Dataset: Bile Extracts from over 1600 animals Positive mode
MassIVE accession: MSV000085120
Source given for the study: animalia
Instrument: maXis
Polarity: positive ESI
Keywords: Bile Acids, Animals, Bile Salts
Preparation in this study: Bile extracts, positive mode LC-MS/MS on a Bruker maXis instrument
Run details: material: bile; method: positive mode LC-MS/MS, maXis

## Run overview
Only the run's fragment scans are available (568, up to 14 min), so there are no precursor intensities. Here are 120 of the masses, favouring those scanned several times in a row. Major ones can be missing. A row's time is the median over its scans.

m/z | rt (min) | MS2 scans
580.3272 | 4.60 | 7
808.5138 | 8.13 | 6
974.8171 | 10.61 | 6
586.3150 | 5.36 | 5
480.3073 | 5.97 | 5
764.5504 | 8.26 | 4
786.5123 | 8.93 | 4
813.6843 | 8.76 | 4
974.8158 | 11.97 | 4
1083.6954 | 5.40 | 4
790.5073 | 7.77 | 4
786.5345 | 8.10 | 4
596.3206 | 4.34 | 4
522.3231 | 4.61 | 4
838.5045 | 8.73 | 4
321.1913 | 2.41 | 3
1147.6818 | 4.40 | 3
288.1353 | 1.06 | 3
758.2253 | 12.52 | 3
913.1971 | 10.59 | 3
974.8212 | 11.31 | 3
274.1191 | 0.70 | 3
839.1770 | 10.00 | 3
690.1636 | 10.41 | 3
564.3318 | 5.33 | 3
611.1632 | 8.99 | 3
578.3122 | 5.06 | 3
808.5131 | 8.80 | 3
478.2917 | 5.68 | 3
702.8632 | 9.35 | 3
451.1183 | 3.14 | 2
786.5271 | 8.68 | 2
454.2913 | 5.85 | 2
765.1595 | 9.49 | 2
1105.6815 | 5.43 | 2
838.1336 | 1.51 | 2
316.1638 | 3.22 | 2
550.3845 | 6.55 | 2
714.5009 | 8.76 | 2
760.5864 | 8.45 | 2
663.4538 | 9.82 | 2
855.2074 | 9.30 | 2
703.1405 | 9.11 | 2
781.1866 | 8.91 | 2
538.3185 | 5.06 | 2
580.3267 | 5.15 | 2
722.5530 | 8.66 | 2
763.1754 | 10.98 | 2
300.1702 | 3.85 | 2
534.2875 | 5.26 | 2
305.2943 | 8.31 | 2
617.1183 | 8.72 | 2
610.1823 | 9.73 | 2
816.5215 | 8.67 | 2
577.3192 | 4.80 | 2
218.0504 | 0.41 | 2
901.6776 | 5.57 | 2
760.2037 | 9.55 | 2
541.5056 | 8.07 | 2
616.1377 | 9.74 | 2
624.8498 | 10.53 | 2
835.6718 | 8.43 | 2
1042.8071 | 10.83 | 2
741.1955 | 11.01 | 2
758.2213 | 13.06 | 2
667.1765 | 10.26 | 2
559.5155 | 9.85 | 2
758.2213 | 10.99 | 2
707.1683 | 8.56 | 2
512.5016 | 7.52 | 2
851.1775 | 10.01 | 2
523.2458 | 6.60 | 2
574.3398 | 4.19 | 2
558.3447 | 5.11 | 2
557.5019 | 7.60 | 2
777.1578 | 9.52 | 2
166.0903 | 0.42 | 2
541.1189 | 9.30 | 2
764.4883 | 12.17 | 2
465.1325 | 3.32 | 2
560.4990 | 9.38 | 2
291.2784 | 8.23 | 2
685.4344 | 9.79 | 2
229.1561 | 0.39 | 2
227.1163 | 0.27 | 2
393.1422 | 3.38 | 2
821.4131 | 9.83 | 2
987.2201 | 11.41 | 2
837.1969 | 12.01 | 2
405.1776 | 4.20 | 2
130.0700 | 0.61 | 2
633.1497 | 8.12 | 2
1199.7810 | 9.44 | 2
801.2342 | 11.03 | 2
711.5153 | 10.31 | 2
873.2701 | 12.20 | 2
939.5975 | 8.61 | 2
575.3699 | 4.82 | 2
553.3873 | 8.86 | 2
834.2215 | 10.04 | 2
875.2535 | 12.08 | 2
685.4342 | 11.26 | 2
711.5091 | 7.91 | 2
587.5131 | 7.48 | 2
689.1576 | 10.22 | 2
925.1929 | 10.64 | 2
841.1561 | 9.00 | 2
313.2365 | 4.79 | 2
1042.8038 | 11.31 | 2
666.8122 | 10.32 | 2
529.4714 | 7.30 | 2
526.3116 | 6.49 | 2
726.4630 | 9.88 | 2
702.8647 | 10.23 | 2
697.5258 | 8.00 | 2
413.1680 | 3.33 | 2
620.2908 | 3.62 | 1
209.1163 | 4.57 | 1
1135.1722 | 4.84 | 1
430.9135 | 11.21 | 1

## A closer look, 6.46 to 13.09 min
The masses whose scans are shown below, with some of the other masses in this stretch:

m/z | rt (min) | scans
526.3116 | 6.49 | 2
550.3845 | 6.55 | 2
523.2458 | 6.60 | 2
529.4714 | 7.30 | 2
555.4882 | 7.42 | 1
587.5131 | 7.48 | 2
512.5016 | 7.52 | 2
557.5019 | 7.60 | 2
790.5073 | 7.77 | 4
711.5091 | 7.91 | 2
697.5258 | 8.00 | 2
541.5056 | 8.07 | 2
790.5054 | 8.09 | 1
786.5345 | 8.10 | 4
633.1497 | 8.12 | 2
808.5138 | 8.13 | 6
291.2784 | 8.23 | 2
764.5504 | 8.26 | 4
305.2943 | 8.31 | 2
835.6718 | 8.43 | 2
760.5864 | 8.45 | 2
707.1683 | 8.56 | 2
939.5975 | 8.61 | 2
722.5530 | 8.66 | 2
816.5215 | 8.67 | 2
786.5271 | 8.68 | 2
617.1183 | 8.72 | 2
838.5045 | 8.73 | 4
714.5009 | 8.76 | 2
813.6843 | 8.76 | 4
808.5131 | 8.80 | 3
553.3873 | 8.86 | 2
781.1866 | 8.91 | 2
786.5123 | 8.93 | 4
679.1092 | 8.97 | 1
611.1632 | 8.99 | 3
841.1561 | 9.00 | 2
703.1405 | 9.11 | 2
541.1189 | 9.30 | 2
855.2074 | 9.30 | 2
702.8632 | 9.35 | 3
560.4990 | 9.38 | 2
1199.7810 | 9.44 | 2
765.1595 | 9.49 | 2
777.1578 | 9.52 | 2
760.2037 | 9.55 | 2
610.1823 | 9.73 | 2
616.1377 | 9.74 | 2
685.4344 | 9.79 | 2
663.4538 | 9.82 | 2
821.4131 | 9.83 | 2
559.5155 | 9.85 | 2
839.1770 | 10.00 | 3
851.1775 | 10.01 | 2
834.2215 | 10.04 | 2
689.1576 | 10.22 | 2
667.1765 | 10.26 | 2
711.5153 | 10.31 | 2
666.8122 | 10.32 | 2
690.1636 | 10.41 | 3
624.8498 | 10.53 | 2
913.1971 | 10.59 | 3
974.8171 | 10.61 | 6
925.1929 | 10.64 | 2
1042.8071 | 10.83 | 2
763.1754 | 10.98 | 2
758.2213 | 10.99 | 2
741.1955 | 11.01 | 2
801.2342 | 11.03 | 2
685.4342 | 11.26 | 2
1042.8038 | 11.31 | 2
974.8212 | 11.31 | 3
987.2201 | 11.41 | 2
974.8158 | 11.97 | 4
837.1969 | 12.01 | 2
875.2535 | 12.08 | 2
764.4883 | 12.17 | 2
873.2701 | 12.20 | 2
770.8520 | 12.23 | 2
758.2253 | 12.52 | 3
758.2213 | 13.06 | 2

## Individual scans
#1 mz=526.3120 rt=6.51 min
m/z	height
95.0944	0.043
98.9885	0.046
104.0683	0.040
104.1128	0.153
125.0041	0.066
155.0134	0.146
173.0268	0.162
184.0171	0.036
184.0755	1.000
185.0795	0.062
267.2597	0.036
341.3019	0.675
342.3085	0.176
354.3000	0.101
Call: Tentatively the lipid LPS 18:0 (C24H48NO9P, [M+H]+).
Annotated peaks:
184.0755: C12H10NO+
341.3019: C21H41O3+ (loss of C3H8NO6P)
354.3000: C21H40NO3+ (loss of C3H9O6P)

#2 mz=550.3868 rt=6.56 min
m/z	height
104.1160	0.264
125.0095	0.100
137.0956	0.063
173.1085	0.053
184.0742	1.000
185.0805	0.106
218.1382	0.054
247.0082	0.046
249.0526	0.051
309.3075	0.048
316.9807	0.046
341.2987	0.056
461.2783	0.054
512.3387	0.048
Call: Best ion formula, uncertain: C28H57NO7P+.
Annotated peaks:
137.0956: C9H13O+
218.1382: C10H20NO4+

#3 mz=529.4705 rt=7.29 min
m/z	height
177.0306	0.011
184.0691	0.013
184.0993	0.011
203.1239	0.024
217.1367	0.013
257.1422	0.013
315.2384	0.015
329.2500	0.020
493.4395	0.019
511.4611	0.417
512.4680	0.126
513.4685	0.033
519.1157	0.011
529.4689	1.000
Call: Best ion formula, uncertain: C34H61N2O2+.
Annotated peaks:
329.2500: C22H33O2+
511.4611: C34H59N2O+ (loss of H2O)
529.4689: precursor

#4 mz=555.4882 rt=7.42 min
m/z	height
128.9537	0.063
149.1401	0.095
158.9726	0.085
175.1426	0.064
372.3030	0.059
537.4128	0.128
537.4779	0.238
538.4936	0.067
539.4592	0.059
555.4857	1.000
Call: Neutral losses: H2O to 537.4779. By mass alone: 149.1401 C5H17N4O+.

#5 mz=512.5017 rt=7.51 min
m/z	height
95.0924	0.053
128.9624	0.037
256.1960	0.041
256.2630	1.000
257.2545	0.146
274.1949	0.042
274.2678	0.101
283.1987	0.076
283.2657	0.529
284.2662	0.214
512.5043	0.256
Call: The ion is C32H66NO3+. A better scan would help confirm this.
Annotated peaks:
256.2630: C16H34NO+
512.5043: precursor
Structure candidates for C32H65NO3 [M+H]+, most likely first:
2-[dodecyl(2-hydroxyethyl)amino]ethyl hexadecanoate, CCCCCCCCCCCCCCCC(=O)OCCN(CCO)CCCCCCCCCCCC 0.10
none of these 0.90

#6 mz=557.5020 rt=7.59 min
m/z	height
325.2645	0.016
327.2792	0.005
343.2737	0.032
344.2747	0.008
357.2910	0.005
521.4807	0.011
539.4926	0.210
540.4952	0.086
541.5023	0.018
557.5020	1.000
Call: Ion C36H65N2O2+; neutral C36H64N2O2, RDBE 6; structure open.
Annotated peaks:
343.2737: C22H35N2O+
521.4807: C36H61N2+ (loss of 2 H2O)
539.4926: C36H63N2O+ (loss of H2O)
557.5020: precursor

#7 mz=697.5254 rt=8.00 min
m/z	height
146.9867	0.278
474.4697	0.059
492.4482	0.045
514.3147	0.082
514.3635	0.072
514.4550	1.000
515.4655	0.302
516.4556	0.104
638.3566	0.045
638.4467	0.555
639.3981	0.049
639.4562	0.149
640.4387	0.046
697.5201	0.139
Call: Likely formula C37H75N2O6P ([M+Na]+, ion C37H75N2NaO6P+).
Annotated peaks:
474.4697: C32H60NO+
638.4467: C34H66NNaO6P+ (loss of C3H9N)
697.5201: precursor

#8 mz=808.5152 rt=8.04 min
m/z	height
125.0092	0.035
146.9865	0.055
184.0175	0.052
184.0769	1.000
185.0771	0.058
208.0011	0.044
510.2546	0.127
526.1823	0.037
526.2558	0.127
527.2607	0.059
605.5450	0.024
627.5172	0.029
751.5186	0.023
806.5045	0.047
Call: Tentatively the lipid PE 38:3 (C43H80NO8P, [M+K]+). This ion alone may not settle the call.
Annotated peaks:
184.0769: C12H10NO+
510.2546: C21H46KNO8P+

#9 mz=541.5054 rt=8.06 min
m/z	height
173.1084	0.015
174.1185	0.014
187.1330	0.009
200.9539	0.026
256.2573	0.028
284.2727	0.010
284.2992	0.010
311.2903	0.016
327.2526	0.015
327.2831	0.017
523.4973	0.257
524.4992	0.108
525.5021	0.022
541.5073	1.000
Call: Best ion formula, uncertain: C33H66NO4+. What was isolated is the M+1 isotope of that ion.

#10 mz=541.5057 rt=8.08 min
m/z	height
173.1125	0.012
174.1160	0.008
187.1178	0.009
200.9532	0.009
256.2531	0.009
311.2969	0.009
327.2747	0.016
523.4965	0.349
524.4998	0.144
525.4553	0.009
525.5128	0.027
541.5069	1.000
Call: Best ion formula, uncertain: C33H66NO4+. What was isolated is the M+1 isotope of that ion.

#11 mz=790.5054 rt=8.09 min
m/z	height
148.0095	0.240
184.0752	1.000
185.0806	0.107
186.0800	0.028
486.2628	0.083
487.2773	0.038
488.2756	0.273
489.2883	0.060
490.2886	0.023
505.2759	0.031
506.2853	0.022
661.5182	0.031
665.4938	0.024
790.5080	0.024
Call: Best ion formula, uncertain: C43H78KNO7P+. This ion alone may not settle the call.
Annotated peaks:
184.0752: C12H10NO+
790.5080: precursor

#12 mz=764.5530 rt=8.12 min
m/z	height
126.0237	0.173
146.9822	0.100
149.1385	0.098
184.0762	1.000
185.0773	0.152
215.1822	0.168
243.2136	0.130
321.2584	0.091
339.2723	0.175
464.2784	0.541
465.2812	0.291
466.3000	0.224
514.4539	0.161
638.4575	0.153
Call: By mass alone: 149.1385 C5H17N4O+.

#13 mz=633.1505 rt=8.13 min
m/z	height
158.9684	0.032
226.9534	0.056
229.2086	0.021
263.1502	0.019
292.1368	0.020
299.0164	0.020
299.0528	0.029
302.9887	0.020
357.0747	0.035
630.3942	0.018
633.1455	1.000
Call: Likely siloxane background ion. A better scan would help confirm this.

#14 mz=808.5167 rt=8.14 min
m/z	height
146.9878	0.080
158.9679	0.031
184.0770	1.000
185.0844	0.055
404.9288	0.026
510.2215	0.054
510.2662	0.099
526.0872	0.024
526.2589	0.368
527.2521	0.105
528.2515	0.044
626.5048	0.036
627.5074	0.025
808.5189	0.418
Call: Likely the lipid PE 38:3 (C43H80NO8P, [M+K]+). This ion alone may not settle the call.
Annotated peaks:
527.2521: C25H45KO7P+
528.2515: C24H44KNO7P+
808.5189: precursor

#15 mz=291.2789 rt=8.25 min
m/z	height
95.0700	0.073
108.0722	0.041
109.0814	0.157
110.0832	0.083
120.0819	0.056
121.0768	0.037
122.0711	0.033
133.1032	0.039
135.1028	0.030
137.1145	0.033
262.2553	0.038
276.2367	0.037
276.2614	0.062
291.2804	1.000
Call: The ion is C19H35N2+. A better scan would help confirm this.

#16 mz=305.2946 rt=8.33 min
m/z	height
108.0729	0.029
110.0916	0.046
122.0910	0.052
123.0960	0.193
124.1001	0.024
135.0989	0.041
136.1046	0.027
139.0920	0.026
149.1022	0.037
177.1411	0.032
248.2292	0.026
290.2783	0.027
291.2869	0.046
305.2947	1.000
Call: Best ion formula, uncertain: C20H37N2+. A better scan would help confirm this.

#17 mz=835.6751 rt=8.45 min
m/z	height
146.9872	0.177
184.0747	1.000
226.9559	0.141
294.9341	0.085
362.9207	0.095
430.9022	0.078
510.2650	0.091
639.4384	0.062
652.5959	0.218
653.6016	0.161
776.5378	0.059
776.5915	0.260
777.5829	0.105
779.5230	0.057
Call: Tentatively the lipid SM 44:5;O2 (C49H91N2O6P, [M+H]+). A better scan would help confirm this.
Annotated peaks:
776.5915: C46H83NO6P+ (loss of C3H9N)
777.5829: C45H82N2O6P+ (loss of C4H10)

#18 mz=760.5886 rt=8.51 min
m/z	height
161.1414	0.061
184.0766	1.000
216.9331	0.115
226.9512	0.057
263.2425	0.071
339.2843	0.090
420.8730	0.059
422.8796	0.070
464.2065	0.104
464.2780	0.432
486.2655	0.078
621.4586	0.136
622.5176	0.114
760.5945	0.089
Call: Best ion formula, uncertain: C42H83NO8P+. A better scan would help confirm this.
Annotated peaks:
184.0766: C12H10NO+
464.2780: C22H43NO7P+

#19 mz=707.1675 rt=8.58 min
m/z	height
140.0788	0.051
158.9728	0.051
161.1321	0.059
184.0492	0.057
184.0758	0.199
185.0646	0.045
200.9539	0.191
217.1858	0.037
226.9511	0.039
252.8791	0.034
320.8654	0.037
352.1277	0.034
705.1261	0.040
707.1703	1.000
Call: Likely siloxane background ion. A better scan would help confirm this.

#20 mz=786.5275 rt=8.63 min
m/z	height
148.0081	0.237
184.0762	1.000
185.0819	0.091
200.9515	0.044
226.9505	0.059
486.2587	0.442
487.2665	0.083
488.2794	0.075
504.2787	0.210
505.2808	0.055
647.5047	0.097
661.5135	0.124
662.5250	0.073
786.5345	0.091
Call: Best ion formula, uncertain: C42H77NO10P+.
Annotated peaks:
184.0762: C12H10NO+
486.2587: C24H41NO7P+
487.2665: C21H44O10P+
488.2794: C24H43NO7P+
661.5135: C37H74O7P+ (loss of C5H3NO3)
786.5345: precursor

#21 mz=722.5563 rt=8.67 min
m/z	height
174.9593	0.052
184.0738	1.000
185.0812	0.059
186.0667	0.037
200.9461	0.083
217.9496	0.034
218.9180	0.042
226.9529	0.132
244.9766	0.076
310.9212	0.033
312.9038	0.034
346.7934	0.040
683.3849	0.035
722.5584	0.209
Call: Candidate ion formulas, none certain: C39H82NO6P2+, score 0.15.

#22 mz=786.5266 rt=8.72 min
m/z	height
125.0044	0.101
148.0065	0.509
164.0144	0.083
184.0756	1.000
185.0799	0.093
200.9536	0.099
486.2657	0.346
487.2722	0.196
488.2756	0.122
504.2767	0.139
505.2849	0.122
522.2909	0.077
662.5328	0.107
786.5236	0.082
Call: Best ion formula, uncertain: C42H77NO10P+. Likely class: Glycerophospholipids.
Annotated peaks:
184.0756: C12H10NO+
488.2756: C24H43NO7P+
662.5328: C40H72NO6+ (loss of C2H5O4P)
786.5236: precursor

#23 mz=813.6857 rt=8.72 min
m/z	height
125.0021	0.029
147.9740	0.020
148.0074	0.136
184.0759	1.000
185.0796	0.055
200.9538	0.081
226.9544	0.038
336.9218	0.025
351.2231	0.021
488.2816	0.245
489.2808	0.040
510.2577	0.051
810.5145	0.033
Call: Likely the lipid SM 42:2;O2 (C47H93N2O6P, [M+H]+).
Annotated peaks:
184.0759: C12H10NO+

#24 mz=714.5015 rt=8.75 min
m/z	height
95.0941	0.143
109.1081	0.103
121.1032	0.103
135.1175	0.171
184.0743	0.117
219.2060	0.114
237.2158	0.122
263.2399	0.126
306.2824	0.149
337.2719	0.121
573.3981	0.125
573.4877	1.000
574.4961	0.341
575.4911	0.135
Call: The ion is C39H73NO8P+.
Annotated peaks:
135.1175: C10H15+
337.2719: C21H37O3+
573.4877: C37H65O4+ (loss of C2H8NO4P)
574.4961: C33H69NO4P+ (loss of C6H4O4)

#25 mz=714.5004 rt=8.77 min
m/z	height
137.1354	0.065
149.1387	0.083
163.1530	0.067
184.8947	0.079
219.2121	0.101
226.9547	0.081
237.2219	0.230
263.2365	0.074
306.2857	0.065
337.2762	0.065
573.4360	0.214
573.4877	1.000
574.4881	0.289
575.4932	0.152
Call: Best ion formula, uncertain: C39H73NO8P+. Likely class: Glycerophospholipids.
Annotated peaks:
219.2121: C16H27+
237.2219: C16H29O+
263.2365: C18H31O+
573.4877: C37H65O4+ (loss of C2H8NO4P)

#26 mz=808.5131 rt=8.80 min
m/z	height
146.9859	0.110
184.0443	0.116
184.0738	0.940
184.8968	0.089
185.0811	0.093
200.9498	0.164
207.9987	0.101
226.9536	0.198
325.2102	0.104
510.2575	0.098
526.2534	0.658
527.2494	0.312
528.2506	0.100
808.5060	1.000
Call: Best ion formula, uncertain: C44H75NO10P+.
Annotated peaks:
184.0443: C4H10NO7+
185.0811: C9H13O4+
207.9987: C5H7NO6P+
526.2534: C26H41NO8P+
808.5060: precursor

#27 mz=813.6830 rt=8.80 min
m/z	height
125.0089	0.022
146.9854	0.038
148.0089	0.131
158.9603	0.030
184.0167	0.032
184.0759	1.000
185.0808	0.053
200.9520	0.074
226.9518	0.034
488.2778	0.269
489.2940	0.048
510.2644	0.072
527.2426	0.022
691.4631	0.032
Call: Likely the lipid SM 42:2;O2 (C47H93N2O6P, [M+H]+).
Annotated peaks:
184.0759: C12H10NO+

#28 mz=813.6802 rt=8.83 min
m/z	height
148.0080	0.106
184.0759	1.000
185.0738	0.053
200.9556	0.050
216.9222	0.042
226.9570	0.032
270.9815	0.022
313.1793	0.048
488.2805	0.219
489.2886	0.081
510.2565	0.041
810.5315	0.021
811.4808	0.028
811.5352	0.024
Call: Likely the lipid SM 42:2;O2 (C47H93N2O6P, [M+H]+).
Annotated peaks:
184.0759: C12H10NO+

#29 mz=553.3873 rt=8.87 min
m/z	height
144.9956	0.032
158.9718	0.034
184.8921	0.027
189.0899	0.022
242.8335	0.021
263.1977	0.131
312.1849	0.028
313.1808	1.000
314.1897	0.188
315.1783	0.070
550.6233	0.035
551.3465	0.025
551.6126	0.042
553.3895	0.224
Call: Best ion formula, uncertain: C30H58NaO5S+.
Structure candidates for C30H58O5S [M+Na]+, most likely first:
Didodecyl 3,3'-sulphinylbispropionate, CCCCCCCCCCCCOC(=O)CC[S+]([O-])CCC(=O)OCCCCCCCCCCCC 0.35
none of these 0.65

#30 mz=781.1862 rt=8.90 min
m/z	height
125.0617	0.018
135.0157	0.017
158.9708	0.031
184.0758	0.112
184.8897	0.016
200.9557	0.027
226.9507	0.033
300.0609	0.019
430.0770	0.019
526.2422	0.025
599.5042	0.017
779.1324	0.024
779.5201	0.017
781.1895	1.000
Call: Likely siloxane background ion. A better scan would help confirm this.

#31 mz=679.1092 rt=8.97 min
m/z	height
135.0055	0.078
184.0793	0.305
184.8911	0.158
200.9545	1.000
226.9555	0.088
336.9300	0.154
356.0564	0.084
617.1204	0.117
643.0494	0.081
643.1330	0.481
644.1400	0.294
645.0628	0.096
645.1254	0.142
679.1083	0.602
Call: Neutral losses: H2S to 645.1254, HCl to 643.1330.

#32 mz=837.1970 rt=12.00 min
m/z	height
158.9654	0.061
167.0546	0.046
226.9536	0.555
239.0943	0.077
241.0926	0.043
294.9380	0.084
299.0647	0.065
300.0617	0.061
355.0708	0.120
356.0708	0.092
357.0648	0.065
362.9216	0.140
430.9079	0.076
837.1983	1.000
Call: Likely siloxane background ion. A better scan would help confirm this.

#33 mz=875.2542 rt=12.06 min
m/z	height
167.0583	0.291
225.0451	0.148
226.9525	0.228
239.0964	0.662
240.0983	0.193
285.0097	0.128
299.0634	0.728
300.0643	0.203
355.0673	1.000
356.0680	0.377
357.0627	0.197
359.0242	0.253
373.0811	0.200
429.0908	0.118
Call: Likely siloxane background ion.

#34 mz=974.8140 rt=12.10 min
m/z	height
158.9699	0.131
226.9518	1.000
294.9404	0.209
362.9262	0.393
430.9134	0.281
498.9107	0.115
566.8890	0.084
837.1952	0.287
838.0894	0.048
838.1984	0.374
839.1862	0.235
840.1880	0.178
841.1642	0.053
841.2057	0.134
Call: Best ion formula, uncertain: C63H108NO6+. A better scan would help confirm this. Much of the strong signal is not assigned to this ion.

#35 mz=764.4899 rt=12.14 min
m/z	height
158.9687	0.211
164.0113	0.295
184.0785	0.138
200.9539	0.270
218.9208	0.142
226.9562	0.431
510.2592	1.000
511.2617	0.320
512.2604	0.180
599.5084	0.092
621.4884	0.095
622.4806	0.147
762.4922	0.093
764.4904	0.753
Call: Best ion formula, uncertain: C39H77KNNaO7P+. This ion alone may not settle the call.

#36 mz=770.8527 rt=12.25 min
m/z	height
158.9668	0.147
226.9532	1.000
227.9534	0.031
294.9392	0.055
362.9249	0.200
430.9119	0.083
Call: Likely salt cluster ion. A better scan would help confirm this.

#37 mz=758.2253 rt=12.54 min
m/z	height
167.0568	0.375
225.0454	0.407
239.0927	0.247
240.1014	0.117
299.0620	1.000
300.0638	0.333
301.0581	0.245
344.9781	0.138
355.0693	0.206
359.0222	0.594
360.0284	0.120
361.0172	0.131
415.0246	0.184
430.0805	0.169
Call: Likely siloxane background ion. A better scan would help confirm this.

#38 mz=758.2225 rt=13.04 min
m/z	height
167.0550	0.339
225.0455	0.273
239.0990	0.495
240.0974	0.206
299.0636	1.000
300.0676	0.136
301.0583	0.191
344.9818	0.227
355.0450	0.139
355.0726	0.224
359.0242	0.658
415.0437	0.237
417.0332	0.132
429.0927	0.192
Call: Likely siloxane background ion.

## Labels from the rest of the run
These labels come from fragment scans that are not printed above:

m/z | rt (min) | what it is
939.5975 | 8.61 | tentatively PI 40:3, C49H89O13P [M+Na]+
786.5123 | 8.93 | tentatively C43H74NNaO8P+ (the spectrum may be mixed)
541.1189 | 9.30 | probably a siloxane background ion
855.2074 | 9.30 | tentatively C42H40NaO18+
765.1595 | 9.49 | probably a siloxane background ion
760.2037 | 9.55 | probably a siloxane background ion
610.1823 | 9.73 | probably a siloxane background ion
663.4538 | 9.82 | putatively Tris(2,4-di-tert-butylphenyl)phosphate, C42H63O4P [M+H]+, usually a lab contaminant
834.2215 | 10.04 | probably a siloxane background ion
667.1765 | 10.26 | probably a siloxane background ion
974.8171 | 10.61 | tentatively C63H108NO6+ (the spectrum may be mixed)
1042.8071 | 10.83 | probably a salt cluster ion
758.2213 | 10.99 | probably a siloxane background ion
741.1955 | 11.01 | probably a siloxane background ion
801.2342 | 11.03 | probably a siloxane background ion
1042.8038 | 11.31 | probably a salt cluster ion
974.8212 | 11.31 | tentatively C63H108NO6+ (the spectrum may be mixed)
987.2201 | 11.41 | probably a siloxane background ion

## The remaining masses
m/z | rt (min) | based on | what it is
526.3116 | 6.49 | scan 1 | tentatively LPS 18:0, C24H48NO9P [M+H]+
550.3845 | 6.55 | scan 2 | tentatively C28H57NO7P+
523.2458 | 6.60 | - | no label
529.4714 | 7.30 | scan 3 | tentatively C34H61N2O2+
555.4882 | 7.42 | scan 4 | no label
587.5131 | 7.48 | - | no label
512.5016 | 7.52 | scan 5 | probably C32H66NO3+
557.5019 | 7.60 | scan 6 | C36H65N2O2+
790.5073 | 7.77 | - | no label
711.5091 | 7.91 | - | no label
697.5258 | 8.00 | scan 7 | probably C37H75N2O6P [M+Na]+
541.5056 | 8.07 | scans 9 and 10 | perhaps an isotope peak of C33H66NO4+
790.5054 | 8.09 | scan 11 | tentatively C43H78KNO7P+
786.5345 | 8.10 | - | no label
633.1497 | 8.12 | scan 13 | probably a siloxane background ion
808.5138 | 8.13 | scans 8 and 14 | likely PE 38:3, C43H80NO8P [M+K]+
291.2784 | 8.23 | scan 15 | probably C19H35N2+
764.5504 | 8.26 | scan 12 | no label
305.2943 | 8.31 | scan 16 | tentatively C20H37N2+
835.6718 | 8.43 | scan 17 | tentatively SM 44:5;O2, C49H91N2O6P [M+H]+
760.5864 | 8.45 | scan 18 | tentatively C42H83NO8P+
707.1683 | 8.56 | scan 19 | probably a siloxane background ion
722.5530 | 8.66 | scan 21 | no label
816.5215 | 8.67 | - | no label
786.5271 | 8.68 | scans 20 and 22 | tentatively C42H77NO10P+
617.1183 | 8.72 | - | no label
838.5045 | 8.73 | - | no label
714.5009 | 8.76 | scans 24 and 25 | C39H73NO8P+
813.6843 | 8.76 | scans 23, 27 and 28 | likely SM 42:2;O2, C47H93N2O6P [M+H]+
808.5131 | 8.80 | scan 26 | tentatively C44H75NO10P+
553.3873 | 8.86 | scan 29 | tentatively C30H58NaO5S+
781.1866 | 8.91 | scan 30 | probably a siloxane background ion
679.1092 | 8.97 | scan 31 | no label
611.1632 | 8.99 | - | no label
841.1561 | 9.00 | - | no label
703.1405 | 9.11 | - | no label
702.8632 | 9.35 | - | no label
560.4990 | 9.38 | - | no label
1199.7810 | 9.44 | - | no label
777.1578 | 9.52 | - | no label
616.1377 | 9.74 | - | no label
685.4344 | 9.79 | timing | probably [M+Na]+ of the molecule that gives 663.4538 (putatively Tris(2,4-di-tert-butylphenyl)phosphate), usually a lab contaminant
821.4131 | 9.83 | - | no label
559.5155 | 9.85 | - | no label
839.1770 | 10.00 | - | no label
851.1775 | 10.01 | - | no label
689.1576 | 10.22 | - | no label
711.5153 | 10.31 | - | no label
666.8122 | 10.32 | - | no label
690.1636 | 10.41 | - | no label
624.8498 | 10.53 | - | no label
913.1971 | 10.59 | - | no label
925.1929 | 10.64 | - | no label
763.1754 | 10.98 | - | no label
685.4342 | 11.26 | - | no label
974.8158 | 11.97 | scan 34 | tentatively C63H108NO6+ (the spectrum may be mixed)
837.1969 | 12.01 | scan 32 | probably a siloxane background ion
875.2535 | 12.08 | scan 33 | probably a siloxane background ion
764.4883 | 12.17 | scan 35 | tentatively C39H77KNNaO7P+
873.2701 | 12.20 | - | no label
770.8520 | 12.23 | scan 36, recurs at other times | probably a salt cluster ion (perhaps background, or a peak's tail)
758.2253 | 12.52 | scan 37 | probably a siloxane background ion
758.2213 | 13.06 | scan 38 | probably a siloxane background ion

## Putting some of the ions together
- At 9.82 min, 2 masses probably come from one molecule, putatively Tris(2,4-di-tert-butylphenyl)phosphate (C42H63O4P), usually a lab contaminant: 663.4538 [M+H]+ and 685.4344 [M+Na]+.